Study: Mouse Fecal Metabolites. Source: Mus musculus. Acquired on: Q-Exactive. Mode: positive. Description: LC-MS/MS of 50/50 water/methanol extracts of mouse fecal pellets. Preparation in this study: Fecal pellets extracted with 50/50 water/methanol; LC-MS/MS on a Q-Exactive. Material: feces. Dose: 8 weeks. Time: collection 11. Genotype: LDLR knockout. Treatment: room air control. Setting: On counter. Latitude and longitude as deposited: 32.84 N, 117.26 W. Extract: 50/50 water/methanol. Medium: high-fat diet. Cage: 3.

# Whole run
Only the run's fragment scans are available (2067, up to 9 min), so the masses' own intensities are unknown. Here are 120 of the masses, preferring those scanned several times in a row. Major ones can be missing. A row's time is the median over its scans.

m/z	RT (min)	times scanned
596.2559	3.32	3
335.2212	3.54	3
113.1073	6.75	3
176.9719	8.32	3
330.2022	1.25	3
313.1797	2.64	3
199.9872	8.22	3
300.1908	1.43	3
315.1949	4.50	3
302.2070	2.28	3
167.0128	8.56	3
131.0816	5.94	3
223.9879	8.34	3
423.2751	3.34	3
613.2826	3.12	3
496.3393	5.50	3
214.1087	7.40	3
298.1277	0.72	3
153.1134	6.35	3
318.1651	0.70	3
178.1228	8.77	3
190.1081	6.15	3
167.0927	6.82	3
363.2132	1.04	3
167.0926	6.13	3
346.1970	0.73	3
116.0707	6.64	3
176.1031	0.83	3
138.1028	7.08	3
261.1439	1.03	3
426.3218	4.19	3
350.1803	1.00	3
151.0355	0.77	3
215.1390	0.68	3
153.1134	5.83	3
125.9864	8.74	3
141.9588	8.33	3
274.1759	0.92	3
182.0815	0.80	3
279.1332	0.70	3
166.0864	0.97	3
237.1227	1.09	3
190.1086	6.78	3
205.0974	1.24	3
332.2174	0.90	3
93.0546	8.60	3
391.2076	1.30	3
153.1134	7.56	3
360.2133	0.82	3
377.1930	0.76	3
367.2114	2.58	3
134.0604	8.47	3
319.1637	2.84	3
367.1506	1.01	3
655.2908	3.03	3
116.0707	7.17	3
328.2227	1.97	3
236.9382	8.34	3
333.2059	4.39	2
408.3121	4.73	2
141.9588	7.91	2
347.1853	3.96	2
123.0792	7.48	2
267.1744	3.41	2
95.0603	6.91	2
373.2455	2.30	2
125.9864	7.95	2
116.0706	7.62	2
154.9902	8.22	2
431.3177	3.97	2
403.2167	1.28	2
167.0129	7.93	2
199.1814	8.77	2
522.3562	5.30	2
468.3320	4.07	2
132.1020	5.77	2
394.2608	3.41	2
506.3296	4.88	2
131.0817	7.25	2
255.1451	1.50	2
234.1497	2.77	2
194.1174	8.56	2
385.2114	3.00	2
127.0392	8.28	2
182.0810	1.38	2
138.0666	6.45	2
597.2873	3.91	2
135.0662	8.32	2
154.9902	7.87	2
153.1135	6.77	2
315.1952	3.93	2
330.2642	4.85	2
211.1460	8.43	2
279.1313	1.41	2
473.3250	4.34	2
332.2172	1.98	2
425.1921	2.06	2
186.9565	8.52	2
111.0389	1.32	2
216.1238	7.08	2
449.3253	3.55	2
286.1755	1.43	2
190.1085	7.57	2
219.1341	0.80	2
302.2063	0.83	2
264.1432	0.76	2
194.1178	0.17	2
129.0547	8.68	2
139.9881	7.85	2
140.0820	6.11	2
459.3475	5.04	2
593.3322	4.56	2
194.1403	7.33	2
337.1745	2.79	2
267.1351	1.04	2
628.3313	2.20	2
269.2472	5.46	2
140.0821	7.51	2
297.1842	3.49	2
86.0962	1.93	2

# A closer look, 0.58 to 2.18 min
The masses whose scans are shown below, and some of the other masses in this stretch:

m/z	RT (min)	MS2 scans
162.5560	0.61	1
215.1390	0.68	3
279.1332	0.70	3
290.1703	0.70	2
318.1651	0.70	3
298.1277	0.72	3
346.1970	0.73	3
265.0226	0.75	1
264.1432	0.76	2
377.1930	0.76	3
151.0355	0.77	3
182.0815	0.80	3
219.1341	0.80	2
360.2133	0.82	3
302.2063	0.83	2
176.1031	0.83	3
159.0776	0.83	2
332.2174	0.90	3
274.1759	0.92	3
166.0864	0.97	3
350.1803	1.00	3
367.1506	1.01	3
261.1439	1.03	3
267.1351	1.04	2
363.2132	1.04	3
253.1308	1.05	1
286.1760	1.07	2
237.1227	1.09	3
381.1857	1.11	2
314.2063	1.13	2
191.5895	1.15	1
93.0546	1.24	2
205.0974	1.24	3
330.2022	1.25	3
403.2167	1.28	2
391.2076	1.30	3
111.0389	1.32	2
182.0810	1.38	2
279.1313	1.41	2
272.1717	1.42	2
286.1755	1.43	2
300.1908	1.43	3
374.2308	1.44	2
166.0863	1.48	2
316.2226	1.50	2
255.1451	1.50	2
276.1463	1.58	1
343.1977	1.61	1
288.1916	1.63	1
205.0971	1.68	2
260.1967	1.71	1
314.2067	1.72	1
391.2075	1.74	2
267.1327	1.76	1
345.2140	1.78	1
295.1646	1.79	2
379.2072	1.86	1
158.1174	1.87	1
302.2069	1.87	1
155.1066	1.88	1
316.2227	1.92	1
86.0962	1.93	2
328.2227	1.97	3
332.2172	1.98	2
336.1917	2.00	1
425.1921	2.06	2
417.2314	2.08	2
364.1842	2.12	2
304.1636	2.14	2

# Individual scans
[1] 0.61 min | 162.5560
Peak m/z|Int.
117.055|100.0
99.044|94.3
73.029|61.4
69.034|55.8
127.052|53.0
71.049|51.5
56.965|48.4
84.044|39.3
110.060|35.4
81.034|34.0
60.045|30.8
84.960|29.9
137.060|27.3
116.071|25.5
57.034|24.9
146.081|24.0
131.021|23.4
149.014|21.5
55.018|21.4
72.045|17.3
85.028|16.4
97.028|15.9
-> No confident formula. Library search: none.

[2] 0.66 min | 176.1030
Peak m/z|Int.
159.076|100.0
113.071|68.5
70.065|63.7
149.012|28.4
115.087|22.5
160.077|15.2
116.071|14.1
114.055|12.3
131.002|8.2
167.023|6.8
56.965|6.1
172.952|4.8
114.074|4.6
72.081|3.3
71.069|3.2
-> Level 2: Citrulline | C6H13N3O3 | [M+H]+ | NC(=O)NCCCC(N)C(=O)O. Belongs to Organic acids and derivatives > Carboxylic acids and derivatives.
Peak formulas, by exact mass:
159.076 = C6H11N2O3+ loss of NH3
116.071 = C5H10NO2+ (*CCCC(N)C(=O)O)
115.087 = C5H11N2O+ loss of CH3NO2
114.055 = C5H8NO2+ loss of CH6N2O
113.071 = C5H9N2O+ loss of CH5NO2
70.065 = C4H8N+

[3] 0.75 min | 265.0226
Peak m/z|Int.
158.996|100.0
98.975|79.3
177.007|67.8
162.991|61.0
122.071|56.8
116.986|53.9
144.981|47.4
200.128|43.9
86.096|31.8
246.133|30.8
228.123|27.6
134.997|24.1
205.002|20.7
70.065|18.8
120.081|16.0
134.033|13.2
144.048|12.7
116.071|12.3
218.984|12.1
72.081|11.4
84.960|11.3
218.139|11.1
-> Mass differences fit C2H4O2 to 205.002, C6H12O6 to 84.960. Small ions: 116.071 C5H10NO2+, 70.065 C4H8N+. No confident formula. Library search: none.

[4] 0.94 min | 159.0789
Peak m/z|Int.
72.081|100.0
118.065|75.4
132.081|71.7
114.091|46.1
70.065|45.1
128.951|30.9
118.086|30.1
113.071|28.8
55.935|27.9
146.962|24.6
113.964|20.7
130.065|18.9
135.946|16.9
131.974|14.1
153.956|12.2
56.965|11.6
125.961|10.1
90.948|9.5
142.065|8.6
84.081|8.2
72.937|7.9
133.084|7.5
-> This mass peaks at the same time as that of scan 2, and together they fit one molecule, C6H13N3O3, as [M+H]+ there and [M+H-NH3]+ here. From this scan alone: Small ions: 130.065 C9H8N+, 118.065 C8H8N+. No confident formula. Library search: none.

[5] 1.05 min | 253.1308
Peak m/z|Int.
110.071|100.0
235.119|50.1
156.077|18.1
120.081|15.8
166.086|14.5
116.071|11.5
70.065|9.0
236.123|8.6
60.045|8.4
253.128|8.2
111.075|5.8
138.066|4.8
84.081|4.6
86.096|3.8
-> [M+H]+ of C11H16N4O3; a weak lead is Histidylproline, NC(Cc1c[nH]cn1)C(=O)N1CCCC1C(=O)O or something close to it. Likely class: Carboxylic acids and derivatives.
Possible structures for C11H16N4O3 [M+H]+ (probability):
0.46 Histidylproline, NC(Cc1c[nH]cn1)C(=O)N1CCCC1C(=O)O
0.03 Pro-His, O=C(O)C(Cc1cnc[nH]1)NC(=O)C1CCCN1
0.51 other
Peak formulas, by exact mass:
253.128 = C11H17N4O3+ precursor
235.119 = C11H15N4O2+ loss of H2O
166.086 = C9H12NO2+ loss of C2H5N3O
156.077 = C6H10N3O2+ loss of C5H7NO
138.066 = C6H8N3O+
120.081 = C8H10N+
116.071 = C5H10NO2+
110.071 = C5H8N3+
84.081 = C5H10N+
70.065 = C4H8N+
60.045 = C2H6NO+

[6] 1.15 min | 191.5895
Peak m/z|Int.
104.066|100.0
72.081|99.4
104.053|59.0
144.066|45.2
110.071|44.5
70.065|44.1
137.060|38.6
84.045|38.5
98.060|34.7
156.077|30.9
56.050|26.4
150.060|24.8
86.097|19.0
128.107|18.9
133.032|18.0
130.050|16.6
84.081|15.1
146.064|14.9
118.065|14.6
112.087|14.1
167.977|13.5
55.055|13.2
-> No confident formula. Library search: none.

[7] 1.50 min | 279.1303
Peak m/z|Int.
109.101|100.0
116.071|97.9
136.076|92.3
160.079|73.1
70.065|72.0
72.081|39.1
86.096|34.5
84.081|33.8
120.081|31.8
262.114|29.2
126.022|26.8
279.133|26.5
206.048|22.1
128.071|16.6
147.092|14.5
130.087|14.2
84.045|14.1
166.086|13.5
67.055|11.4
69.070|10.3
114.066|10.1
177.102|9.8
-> Small ions: 120.081 C8H10N+, 116.071 C5H10NO2+, 109.101 C8H13+, 86.096 C5H12N+, 84.081 C5H10N+, 84.045 C4H6NO+, 72.081 C4H10N+, 70.065 C4H8N+, 69.070 C5H9+, 67.055 C5H7+. No confident formula. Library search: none.

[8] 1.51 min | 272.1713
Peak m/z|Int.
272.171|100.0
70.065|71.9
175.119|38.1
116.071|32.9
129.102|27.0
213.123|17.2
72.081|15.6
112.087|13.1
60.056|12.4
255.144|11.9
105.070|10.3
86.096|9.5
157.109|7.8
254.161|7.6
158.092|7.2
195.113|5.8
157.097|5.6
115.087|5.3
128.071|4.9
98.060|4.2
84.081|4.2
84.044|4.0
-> Ion C11H22N5O3+, likely [M+H]+ of C11H21N5O3; structure open. Likely class: Carboxylic acids and derivatives.
Peak formulas, by exact mass:
272.171 = C11H22N5O3+ precursor
255.144 = C11H19N4O3+ loss of NH3
254.161 = C11H20N5O2+ loss of H2O
213.123 = C10H17N2O3+ loss of CH5N3
195.113 = C10H15N2O2+ loss of CH7N3O
175.119 = C6H15N4O2+ loss of C5H7NO
158.092 = C6H12N3O2+
157.109 = C6H13N4O+
157.097 = C7H13N2O2+
129.102 = C6H13N2O+
128.071 = C6H10NO2+
116.071 = C5H10NO2+
115.087 = C5H11N2O+
112.087 = C5H10N3+
105.070 = C8H9+
98.060 = C5H8NO+
86.096 = C5H12N+
84.081 = C5H10N+
84.044 = C4H6NO+
72.081 = C4H10N+
70.065 = C4H8N+

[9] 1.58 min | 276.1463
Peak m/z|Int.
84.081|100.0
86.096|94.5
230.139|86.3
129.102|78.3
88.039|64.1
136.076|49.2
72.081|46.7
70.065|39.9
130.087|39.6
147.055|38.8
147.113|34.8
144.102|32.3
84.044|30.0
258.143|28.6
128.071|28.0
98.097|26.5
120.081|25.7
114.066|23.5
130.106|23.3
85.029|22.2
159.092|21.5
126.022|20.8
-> Small ions: 159.092 C10H11N2+, 147.113 C6H15N2O2+, 120.081 C8H10N+, 98.097 C6H12N+, 88.039 C3H6NO2+, 86.096 C5H12N+, 85.029 C4H5O2+, 84.081 C5H10N+, 84.044 C4H6NO+, 72.081 C4H10N+, 70.065 C4H8N+. Candidate ion formulas, none certain: C13H18N5O2+, score 0.39. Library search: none.

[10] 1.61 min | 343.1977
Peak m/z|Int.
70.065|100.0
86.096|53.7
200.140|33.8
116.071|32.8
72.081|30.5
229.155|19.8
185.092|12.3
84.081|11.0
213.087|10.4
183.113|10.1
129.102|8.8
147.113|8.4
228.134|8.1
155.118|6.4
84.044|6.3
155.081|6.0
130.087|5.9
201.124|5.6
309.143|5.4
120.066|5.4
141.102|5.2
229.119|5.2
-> Ion C15H27N4O5+, likely [M+H]+ of C15H26N4O5; structure open. Likely class: Carboxylic acids and derivatives.
Possible structures for C15H26N4O5 [M+H]+ (probability):
0.12 Asn-Ile-Pro, CCC(C)C(NC(=O)C(N)CC(N)=O)C(=O)N1CCCC1C(=O)O
0.06 Asn-Leu-Pro, CC(C)CC(NC(=O)C(N)CC(N)=O)C(=O)N1CCCC1C(=O)O
0.82 other
Peak formulas, by exact mass:
229.155 = C11H21N2O3+
229.119 = C10H17N2O4+
228.134 = C10H18N3O3+
213.087 = C9H13N2O4+
201.124 = C9H17N2O3+
200.140 = C9H18N3O2+
185.092 = C8H13N2O3+
183.113 = C9H15N2O2+
155.118 = C8H15N2O+
155.081 = C7H11N2O2+
147.113 = C6H15N2O2+
141.102 = C7H13N2O+
130.087 = C6H12NO2+
129.102 = C6H13N2O+
120.066 = C4H10NO3+
116.071 = C5H10NO2+
86.096 = C5H12N+
84.081 = C5H10N+
84.044 = C4H6NO+
72.081 = C4H10N+
70.065 = C4H8N+

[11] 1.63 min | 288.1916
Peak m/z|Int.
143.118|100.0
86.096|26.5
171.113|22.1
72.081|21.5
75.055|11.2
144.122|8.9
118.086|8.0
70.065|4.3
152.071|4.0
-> Ion C13H26N3O4+, likely [M+H]+ of C13H25N3O4; structure open.
Possible structures for C13H25N3O4 [M+H]+ (probability):
0.23 Gly-Ile-Val, CCC(C)C(NC(=O)CN)C(=O)NC(C(=O)O)C(C)C
0.07 Gly-Leu-Val, CC(C)CC(NC(=O)CN)C(=O)NC(C(=O)O)C(C)C
0.70 other
Peak formulas, by exact mass:
171.113 = C8H15N2O2+
143.118 = C7H15N2O+
118.086 = C5H12NO2+
86.096 = C5H12N+
75.055 = C2H7N2O+
72.081 = C4H10N+
70.065 = C4H8N+

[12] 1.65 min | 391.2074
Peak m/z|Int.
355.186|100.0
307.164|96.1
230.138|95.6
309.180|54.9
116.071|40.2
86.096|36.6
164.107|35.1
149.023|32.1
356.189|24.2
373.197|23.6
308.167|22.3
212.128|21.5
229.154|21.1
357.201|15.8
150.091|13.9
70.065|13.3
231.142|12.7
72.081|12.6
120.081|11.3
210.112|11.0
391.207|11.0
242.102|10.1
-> Ion C17H31N2O8+, likely [M+H]+ of C17H30N2O8; structure open. Likely class: Carboxylic acids and derivatives.
Possible structures for C17H30N2O8 [M+H]+ (probability):
0.17 CC(C)CC(NCC(=O)C(O)C(O)C(O)CO)C(=O)N1CCCC1C(=O)O (in silico)
0.03 CCC(C)C(NCC(=O)C(O)C(O)C(O)CO)C(=O)N1CCCC1C(=O)O (in silico)
0.80 other
Peak formulas, by exact mass:
391.207 = C17H31N2O8+ precursor
373.197 = C17H29N2O7+ loss of H2O
355.186 = C17H27N2O6+ loss of 2 H2O
309.180 = C16H25N2O4+
307.164 = C16H23N2O4+
242.102 = C11H16NO5+
230.138 = C11H20NO4+
229.154 = C11H21N2O3+
212.128 = C11H18NO3+
210.112 = C11H16NO3+
164.107 = C10H14NO+
150.091 = C9H12NO+
149.023 = C8H5O3+
120.081 = C8H10N+
116.071 = C5H10NO2+
86.096 = C5H12N+
72.081 = C4H10N+
70.065 = C4H8N+

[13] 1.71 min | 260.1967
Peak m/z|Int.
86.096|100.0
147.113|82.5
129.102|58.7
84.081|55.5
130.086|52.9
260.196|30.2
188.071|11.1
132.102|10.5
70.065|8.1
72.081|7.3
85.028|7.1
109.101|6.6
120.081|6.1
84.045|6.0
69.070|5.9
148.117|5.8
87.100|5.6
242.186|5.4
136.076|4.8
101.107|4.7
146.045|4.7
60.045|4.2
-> Ion C12H26N3O3+, likely [M+H]+ of C12H25N3O3; structure open. Likely class: Carboxylic acids and derivatives.
Possible structures for C12H25N3O3 [M+H]+ (probability):
0.13 leucyllysine, CC(C)CC(N)C(=O)NC(CCCCN)C(=O)O
0.04 isoleucyl-lysine, CCC(C)C(N)C(=O)NC(CCCCN)C(=O)O
0.83 other
Peak formulas, by exact mass:
260.196 = C12H26N3O3+ precursor
242.186 = C12H24N3O2+ loss of H2O
147.113 = C6H15N2O2+
136.076 = C8H10NO+
132.102 = C6H14NO2+
130.086 = C6H12NO2+
129.102 = C6H13N2O+
120.081 = C8H10N+
109.101 = C8H13+
101.107 = C5H13N2+
86.096 = C5H12N+
85.028 = C4H5O2+
84.081 = C5H10N+
84.045 = C4H6NO+
72.081 = C4H10N+
70.065 = C4H8N+
69.070 = C5H9+
60.045 = C2H6NO+

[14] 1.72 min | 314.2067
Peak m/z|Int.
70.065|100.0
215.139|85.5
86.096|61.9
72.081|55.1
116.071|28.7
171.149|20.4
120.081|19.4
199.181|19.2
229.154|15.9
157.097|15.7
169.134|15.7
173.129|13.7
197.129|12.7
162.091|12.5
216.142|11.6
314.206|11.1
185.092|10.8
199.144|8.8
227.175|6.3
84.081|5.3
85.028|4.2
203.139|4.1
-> Ion C15H28N3O4+, likely [M+H]+ of C15H27N3O4; structure open.
Peak formulas, by exact mass:
314.206 = C15H28N3O4+ precursor
229.154 = C11H21N2O3+ loss of C4H7NO
227.175 = C12H23N2O2+ loss of C3H5NO2
215.139 = C10H19N2O3+ loss of C5H9NO
203.139 = C9H19N2O3+
199.181 = C11H23N2O+
199.144 = C10H19N2O2+
197.129 = C10H17N2O2+
185.092 = C8H13N2O3+
173.129 = C8H17N2O2+
171.149 = C9H19N2O+
169.134 = C9H17N2O+
162.091 = C10H12NO+
157.097 = C7H13N2O2+
120.081 = C8H10N+
116.071 = C5H10NO2+
86.096 = C5H12N+
85.028 = C4H5O2+
84.081 = C5H10N+
72.081 = C4H10N+
70.065 = C4H8N+

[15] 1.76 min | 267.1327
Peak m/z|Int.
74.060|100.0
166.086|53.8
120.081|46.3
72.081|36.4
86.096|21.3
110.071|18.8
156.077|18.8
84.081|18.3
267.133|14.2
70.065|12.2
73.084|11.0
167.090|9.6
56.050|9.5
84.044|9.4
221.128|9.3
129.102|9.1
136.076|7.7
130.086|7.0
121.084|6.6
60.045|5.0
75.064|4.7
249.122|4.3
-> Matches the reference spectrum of H-Thr-Phe-OH. Formula C13H18N2O4, ion [M+H]+, structure CC(O)C(N)C(=O)NC(Cc1ccccc1)C(=O)O. Belongs to Organic acids and derivatives / Carboxylic acids and derivatives.
Peak formulas, by exact mass:
267.133 = C13H19N2O4+ precursor
249.122 = C13H17N2O3+ loss of H2O
221.128 = C12H17N2O2+ loss of CH2O2
166.086 = C9H12NO2+ (*NC(Cc1ccccc1)C(=O)O)
136.076 = C8H10NO+
130.086 = C6H12NO2+
129.102 = C6H13N2O+
120.081 = C8H10N+ phenylalanine immonium
86.096 = C5H12N+
84.081 = C5H10N+
84.044 = C4H6NO+
74.060 = C3H8NO+
72.081 = C4H10N+
70.065 = C4H8N+
56.050 = C3H6N+

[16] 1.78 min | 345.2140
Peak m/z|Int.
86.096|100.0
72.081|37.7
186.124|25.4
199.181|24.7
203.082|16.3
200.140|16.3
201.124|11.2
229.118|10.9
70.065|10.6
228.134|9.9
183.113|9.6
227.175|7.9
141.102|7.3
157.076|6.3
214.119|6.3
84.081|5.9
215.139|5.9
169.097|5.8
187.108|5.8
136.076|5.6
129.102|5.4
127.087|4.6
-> Ion C15H29N4O5+, likely [M+H]+ of C15H28N4O5; structure open.
Possible structures for C15H28N4O5 [M+H]+ (probability):
0.16 Asn-Val-Ile, CCC(C)C(NC(=O)C(NC(=O)C(N)CC(N)=O)C(C)C)C(=O)O
0.06 Asn-Val-Leu, CC(C)CC(NC(=O)C(NC(=O)C(N)CC(N)=O)C(C)C)C(=O)O
0.78 other
Peak formulas, by exact mass:
229.118 = C10H17N2O4+
228.134 = C10H18N3O3+
227.175 = C12H23N2O2+
215.139 = C10H19N2O3+
214.119 = C9H16N3O3+
201.124 = C9H17N2O3+
200.140 = C9H18N3O2+
199.181 = C11H23N2O+
187.108 = C8H15N2O3+
186.124 = C8H16N3O2+
183.113 = C9H15N2O2+
169.097 = C8H13N2O2+
157.076 = C10H9N2+
141.102 = C7H13N2O+
136.076 = C8H10NO+
129.102 = C6H13N2O+
127.087 = C6H11N2O+
86.096 = C5H12N+
84.081 = C5H10N+
72.081 = C4H10N+
70.065 = C4H8N+

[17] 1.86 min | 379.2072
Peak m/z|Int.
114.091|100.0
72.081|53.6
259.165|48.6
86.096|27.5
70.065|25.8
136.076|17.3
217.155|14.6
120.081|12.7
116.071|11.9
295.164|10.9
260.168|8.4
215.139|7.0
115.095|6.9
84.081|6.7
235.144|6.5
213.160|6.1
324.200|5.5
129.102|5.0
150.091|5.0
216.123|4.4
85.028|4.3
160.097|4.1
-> Ion C16H31N2O8+, likely [M+H]+ of C16H30N2O8; structure open. Likely class: Carboxylic acids and derivatives.
Peak formulas, by exact mass:
295.164 = C15H23N2O4+
259.165 = C12H23N2O4+
235.144 = C13H19N2O2+
217.155 = C10H21N2O3+
216.123 = C10H18NO4+
215.139 = C10H19N2O3+
213.160 = C11H21N2O2+
160.097 = C7H14NO3+
150.091 = C9H12NO+
136.076 = C8H10NO+
129.102 = C6H13N2O+
120.081 = C8H10N+
116.071 = C5H10NO2+
114.091 = C6H12NO+
86.096 = C5H12N+
85.028 = C4H5O2+
84.081 = C5H10N+
72.081 = C4H10N+
70.065 = C4H8N+

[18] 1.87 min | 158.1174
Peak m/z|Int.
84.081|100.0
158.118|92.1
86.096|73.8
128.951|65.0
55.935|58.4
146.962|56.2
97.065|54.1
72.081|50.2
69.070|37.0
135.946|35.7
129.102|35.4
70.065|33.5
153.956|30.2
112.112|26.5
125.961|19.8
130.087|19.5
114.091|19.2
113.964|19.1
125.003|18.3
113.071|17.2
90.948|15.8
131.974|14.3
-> Ion formula C8H16NO2+; adduct and structure open.
Peak formulas, by exact mass:
158.118 = C8H16NO2+ precursor
130.087 = C6H12NO2+ loss of C2H4
114.091 = C6H12NO+ loss of C2H4O
112.112 = C7H14N+ loss of CH2O2
97.065 = C6H9O+ loss of C2H7NO
86.096 = C5H12N+ loss of C3H4O2
84.081 = C5H10N+ loss of C3H6O2
72.081 = C4H10N+ loss of C4H6O2
70.065 = C4H8N+ loss of C4H8O2
69.070 = C5H9+ loss of C3H7NO2

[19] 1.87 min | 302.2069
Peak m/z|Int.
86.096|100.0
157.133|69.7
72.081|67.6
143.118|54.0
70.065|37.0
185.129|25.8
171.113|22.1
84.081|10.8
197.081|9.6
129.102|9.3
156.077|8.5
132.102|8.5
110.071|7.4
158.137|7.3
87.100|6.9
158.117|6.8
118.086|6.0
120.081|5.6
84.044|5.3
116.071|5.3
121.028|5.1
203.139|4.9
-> Ion C14H28N3O4+, likely [M+H]+ of C14H27N3O4; structure open.
Possible structures for C14H27N3O4 [M+H]+ (probability):
0.08 Ala-Ile-Val, CCC(C)C(NC(=O)C(C)N)C(=O)NC(C(=O)O)C(C)C
0.07 Ala-Val-Ile, CCC(C)C(NC(=O)C(NC(=O)C(C)N)C(C)C)C(=O)O
0.85 other
Peak formulas, by exact mass:
203.139 = C9H19N2O3+ loss of C5H9NO
185.129 = C9H17N2O2+
171.113 = C8H15N2O2+
158.117 = C8H16NO2+
157.133 = C8H17N2O+
156.077 = C6H10N3O2+
143.118 = C7H15N2O+
132.102 = C6H14NO2+
129.102 = C6H13N2O+
121.028 = C7H5O2+
120.081 = C8H10N+
118.086 = C5H12NO2+
116.071 = C5H10NO2+
110.071 = C5H8N3+
86.096 = C5H12N+
84.081 = C5H10N+
84.044 = C4H6NO+
72.081 = C4H10N+
70.065 = C4H8N+

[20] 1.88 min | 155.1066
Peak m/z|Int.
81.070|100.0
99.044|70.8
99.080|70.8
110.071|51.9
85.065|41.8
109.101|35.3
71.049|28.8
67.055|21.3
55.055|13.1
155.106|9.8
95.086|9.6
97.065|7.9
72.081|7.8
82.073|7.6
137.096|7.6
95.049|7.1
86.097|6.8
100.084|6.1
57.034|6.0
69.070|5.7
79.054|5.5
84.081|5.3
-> Ion formula C9H15O2+; adduct and structure open.
Peak formulas, by exact mass:
155.106 = C9H15O2+ precursor
137.096 = C9H13O+ loss of H2O
109.101 = C8H13+ loss of CH2O2
99.080 = C6H11O+ loss of C3H4O
99.044 = C5H7O2+ loss of C4H8
97.065 = C6H9O+ loss of C3H6O
95.086 = C7H11+ loss of C2H4O2
95.049 = C6H7O+ loss of C3H8O
85.065 = C5H9O+ loss of C4H6O
81.070 = C6H9+ loss of C3H6O2
79.054 = C6H7+ loss of C3H8O2
71.049 = C4H7O+ loss of C5H8O
69.070 = C5H9+ loss of C4H6O2
67.055 = C5H7+ loss of C4H8O2
57.034 = C3H5O+ loss of C6H10O
55.055 = C4H7+

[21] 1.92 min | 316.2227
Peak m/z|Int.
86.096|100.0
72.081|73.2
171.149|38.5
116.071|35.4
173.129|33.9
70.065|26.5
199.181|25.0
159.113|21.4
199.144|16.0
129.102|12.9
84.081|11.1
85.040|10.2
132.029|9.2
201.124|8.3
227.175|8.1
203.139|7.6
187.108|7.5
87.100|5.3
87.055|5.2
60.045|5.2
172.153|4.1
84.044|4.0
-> Ion C15H30N3O4+, likely [M+H]+ of C15H29N3O4; structure open.
Peak formulas, by exact mass:
227.175 = C12H23N2O2+ loss of C3H7NO2
203.139 = C9H19N2O3+
201.124 = C9H17N2O3+
199.181 = C11H23N2O+
199.144 = C10H19N2O2+
187.108 = C8H15N2O3+
173.129 = C8H17N2O2+
171.149 = C9H19N2O+
159.113 = C7H15N2O2+
132.029 = C4H6NO4+
129.102 = C6H13N2O+
116.071 = C5H10NO2+
87.055 = C3H7N2O+
86.096 = C5H12N+
85.040 = C3H5N2O+
84.081 = C5H10N+
72.081 = C4H10N+
70.065 = C4H8N+
60.045 = C2H6NO+

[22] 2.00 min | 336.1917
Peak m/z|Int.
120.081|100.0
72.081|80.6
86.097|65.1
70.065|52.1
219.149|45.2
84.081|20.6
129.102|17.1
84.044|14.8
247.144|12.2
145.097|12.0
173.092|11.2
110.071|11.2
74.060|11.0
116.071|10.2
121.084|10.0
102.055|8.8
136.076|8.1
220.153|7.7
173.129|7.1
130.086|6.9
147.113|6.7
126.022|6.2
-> Ion C17H26N3O4+, likely [M+H]+ of C17H25N3O4; structure open.
Possible structures for C17H25N3O4 [M+H]+ (probability):
0.45 Phe-Val-Ala, CC(NC(=O)C(NC(=O)C(N)Cc1ccccc1)C(C)C)C(=O)O
0.08 Phe-Ala-Val, CC(NC(=O)C(N)Cc1ccccc1)C(=O)NC(C(=O)O)C(C)C
0.47 other
Peak formulas, by exact mass:
247.144 = C14H19N2O2+ loss of C3H7NO2
219.149 = C13H19N2O+
173.129 = C8H17N2O2+
173.092 = C7H13N2O3+
147.113 = C6H15N2O2+
145.097 = C6H13N2O2+
136.076 = C8H10NO+
130.086 = C6H12NO2+
129.102 = C6H13N2O+
120.081 = C8H10N+
116.071 = C5H10NO2+
110.071 = C5H8N3+
102.055 = C4H8NO2+
86.097 = C5H12N+
84.081 = C5H10N+
84.044 = C4H6NO+
74.060 = C3H8NO+
72.081 = C4H10N+
70.065 = C4H8N+

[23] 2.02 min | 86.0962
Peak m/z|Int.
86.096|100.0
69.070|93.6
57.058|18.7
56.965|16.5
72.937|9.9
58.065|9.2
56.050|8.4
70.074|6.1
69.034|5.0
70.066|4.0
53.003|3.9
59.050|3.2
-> Ion formula C5H12N+; adduct and structure open.
Peak formulas, by exact mass:
86.096 = C5H12N+ precursor
70.066 = C4H8N+ loss of CH4
69.070 = C5H9+ loss of NH3
58.065 = C3H8N+ loss of C2H4
56.050 = C3H6N+ loss of C2H6

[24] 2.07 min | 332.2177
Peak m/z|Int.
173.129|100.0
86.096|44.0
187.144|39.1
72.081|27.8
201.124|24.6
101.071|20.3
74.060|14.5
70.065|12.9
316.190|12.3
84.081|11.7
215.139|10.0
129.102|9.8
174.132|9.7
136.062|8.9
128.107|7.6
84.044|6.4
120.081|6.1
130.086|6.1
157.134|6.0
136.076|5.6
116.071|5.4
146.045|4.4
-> Ion C15H30N3O5+, likely [M+H]+ of C15H29N3O5; structure open.
Possible structures for C15H29N3O5 [M+H]+ (probability):
0.20 Thr-Val-Leu, CC(C)CC(NC(=O)C(NC(=O)C(N)C(C)O)C(C)C)C(=O)O
0.14 Thr-Val-Ile, CCC(C)C(NC(=O)C(NC(=O)C(N)C(C)O)C(C)C)C(=O)O
0.66 other
Peak formulas, by exact mass:
215.139 = C10H19N2O3+
201.124 = C9H17N2O3+
187.144 = C9H19N2O2+
173.129 = C8H17N2O2+
157.134 = C8H17N2O+
146.045 = C5H8NO4+
136.076 = C8H10NO+
130.086 = C6H12NO2+
129.102 = C6H13N2O+
128.107 = C7H14NO+
120.081 = C8H10N+
116.071 = C5H10NO2+
101.071 = C4H9N2O+
86.096 = C5H12N+
84.081 = C5H10N+
84.044 = C4H6NO+
74.060 = C3H8NO+
72.081 = C4H10N+
70.065 = C4H8N+

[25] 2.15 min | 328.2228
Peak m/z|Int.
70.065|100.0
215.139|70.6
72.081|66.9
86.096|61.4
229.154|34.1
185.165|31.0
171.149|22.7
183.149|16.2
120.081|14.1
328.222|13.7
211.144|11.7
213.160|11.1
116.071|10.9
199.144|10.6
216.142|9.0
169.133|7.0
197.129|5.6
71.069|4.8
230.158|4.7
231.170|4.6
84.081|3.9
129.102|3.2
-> Ion C16H30N3O4+, likely [M+H]+ of C16H29N3O4; structure open.
Possible structures for C16H29N3O4 [M+H]+ (probability):
0.28 Ile-Pro-Val, CCC(C)C(N)C(=O)N1CCCC1C(=O)NC(C(=O)O)C(C)C
0.10 Leu-Pro-Val, CC(C)CC(N)C(=O)N1CCCC1C(=O)NC(C(=O)O)C(C)C
0.03 CCC(C)C(NC(=O)C1CCCN1C(=O)C(N)C(C)C)C(=O)O
0.59 other
Peak formulas, by exact mass:
328.222 = C16H30N3O4+ precursor
231.170 = C11H23N2O3+ loss of C5H7NO
229.154 = C11H21N2O3+ loss of C5H9NO
215.139 = C10H19N2O3+
213.160 = C11H21N2O2+
211.144 = C11H19N2O2+
199.144 = C10H19N2O2+
197.129 = C10H17N2O2+
185.165 = C10H21N2O+
183.149 = C10H19N2O+
171.149 = C9H19N2O+
169.133 = C9H17N2O+
120.081 = C8H10N+
116.071 = C5H10NO2+
86.096 = C5H12N+
72.081 = C4H10N+
70.065 = C4H8N+

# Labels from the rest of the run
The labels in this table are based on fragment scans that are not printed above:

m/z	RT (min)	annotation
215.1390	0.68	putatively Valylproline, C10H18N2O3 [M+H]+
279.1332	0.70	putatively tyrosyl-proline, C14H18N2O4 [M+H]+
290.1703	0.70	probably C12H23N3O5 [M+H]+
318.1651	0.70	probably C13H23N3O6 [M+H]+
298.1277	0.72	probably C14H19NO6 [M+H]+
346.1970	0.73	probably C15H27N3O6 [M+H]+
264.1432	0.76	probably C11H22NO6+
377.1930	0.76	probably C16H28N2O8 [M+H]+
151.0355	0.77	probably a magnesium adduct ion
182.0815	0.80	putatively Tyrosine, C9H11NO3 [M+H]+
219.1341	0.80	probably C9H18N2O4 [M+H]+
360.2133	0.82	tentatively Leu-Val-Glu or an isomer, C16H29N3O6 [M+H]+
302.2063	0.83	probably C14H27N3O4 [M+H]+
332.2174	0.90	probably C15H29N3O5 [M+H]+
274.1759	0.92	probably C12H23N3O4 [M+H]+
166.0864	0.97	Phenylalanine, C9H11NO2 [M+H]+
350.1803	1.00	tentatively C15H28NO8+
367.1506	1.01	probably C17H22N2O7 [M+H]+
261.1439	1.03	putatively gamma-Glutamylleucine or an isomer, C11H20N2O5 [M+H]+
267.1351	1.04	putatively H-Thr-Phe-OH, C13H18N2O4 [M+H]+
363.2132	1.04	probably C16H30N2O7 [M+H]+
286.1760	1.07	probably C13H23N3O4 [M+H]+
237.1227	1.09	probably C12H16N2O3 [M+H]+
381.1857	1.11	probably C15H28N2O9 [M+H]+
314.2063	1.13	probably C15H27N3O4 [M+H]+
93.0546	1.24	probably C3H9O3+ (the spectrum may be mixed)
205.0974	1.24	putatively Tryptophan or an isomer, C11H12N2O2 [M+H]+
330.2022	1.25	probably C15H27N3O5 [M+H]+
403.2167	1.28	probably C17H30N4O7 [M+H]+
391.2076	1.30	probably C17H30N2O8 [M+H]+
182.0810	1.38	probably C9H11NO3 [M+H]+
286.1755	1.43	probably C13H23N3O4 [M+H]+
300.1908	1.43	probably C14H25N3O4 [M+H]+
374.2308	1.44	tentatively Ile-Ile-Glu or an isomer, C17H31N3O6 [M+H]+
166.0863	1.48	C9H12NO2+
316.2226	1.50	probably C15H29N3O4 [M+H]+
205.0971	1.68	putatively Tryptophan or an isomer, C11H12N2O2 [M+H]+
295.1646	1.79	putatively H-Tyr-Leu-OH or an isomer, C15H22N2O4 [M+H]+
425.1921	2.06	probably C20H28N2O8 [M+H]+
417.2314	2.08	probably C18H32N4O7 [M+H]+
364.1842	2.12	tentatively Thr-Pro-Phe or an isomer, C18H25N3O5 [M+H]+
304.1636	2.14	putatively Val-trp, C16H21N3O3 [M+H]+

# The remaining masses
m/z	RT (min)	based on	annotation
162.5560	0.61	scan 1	unknown
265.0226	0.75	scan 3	unknown
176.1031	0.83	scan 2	putatively Citrulline, C6H13N3O3 [M+H]+
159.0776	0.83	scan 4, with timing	probably [M+H-NH3]+ of the molecule that gives 176.1031 (putatively Citrulline)
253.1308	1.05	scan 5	tentatively Histidylproline or an isomer, C11H16N4O3 [M+H]+
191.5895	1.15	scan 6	unknown
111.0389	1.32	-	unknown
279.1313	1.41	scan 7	unknown
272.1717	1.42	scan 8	probably C11H21N5O3 [M+H]+
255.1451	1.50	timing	probably [M+H-NH3]+ of the molecule that gives 272.1717 (C11H21N5O3)
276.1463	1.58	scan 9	unknown
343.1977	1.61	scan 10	probably C15H26N4O5 [M+H]+
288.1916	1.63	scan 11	probably C13H25N3O4 [M+H]+
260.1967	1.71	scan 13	probably C12H25N3O3 [M+H]+
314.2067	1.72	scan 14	probably C15H27N3O4 [M+H]+
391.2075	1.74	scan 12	probably C17H30N2O8 [M+H]+
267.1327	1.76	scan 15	putatively H-Thr-Phe-OH, C13H18N2O4 [M+H]+
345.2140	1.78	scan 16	probably C15H28N4O5 [M+H]+
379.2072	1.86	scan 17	probably C16H30N2O8 [M+H]+
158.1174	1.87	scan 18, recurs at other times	C8H16NO2+ (perhaps background, or a peak's tail)
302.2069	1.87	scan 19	probably C14H27N3O4 [M+H]+
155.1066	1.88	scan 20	C9H15O2+
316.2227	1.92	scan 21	probably C15H29N3O4 [M+H]+
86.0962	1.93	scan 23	C5H12N+
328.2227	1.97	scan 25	probably C16H29N3O4 [M+H]+
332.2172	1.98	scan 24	probably C15H29N3O5 [M+H]+
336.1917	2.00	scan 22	probably C17H25N3O4 [M+H]+

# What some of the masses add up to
- At 0.83 min, 2 masses probably come from one molecule, putatively Citrulline (C6H13N3O3): 176.1031 [M+H]+ and 159.0776 [M+H-NH3]+.
- At 1.42 min, 2 masses probably come from one molecule, C11H21N5O3: 272.1717 [M+H]+ and 255.1451 [M+H-NH3]+.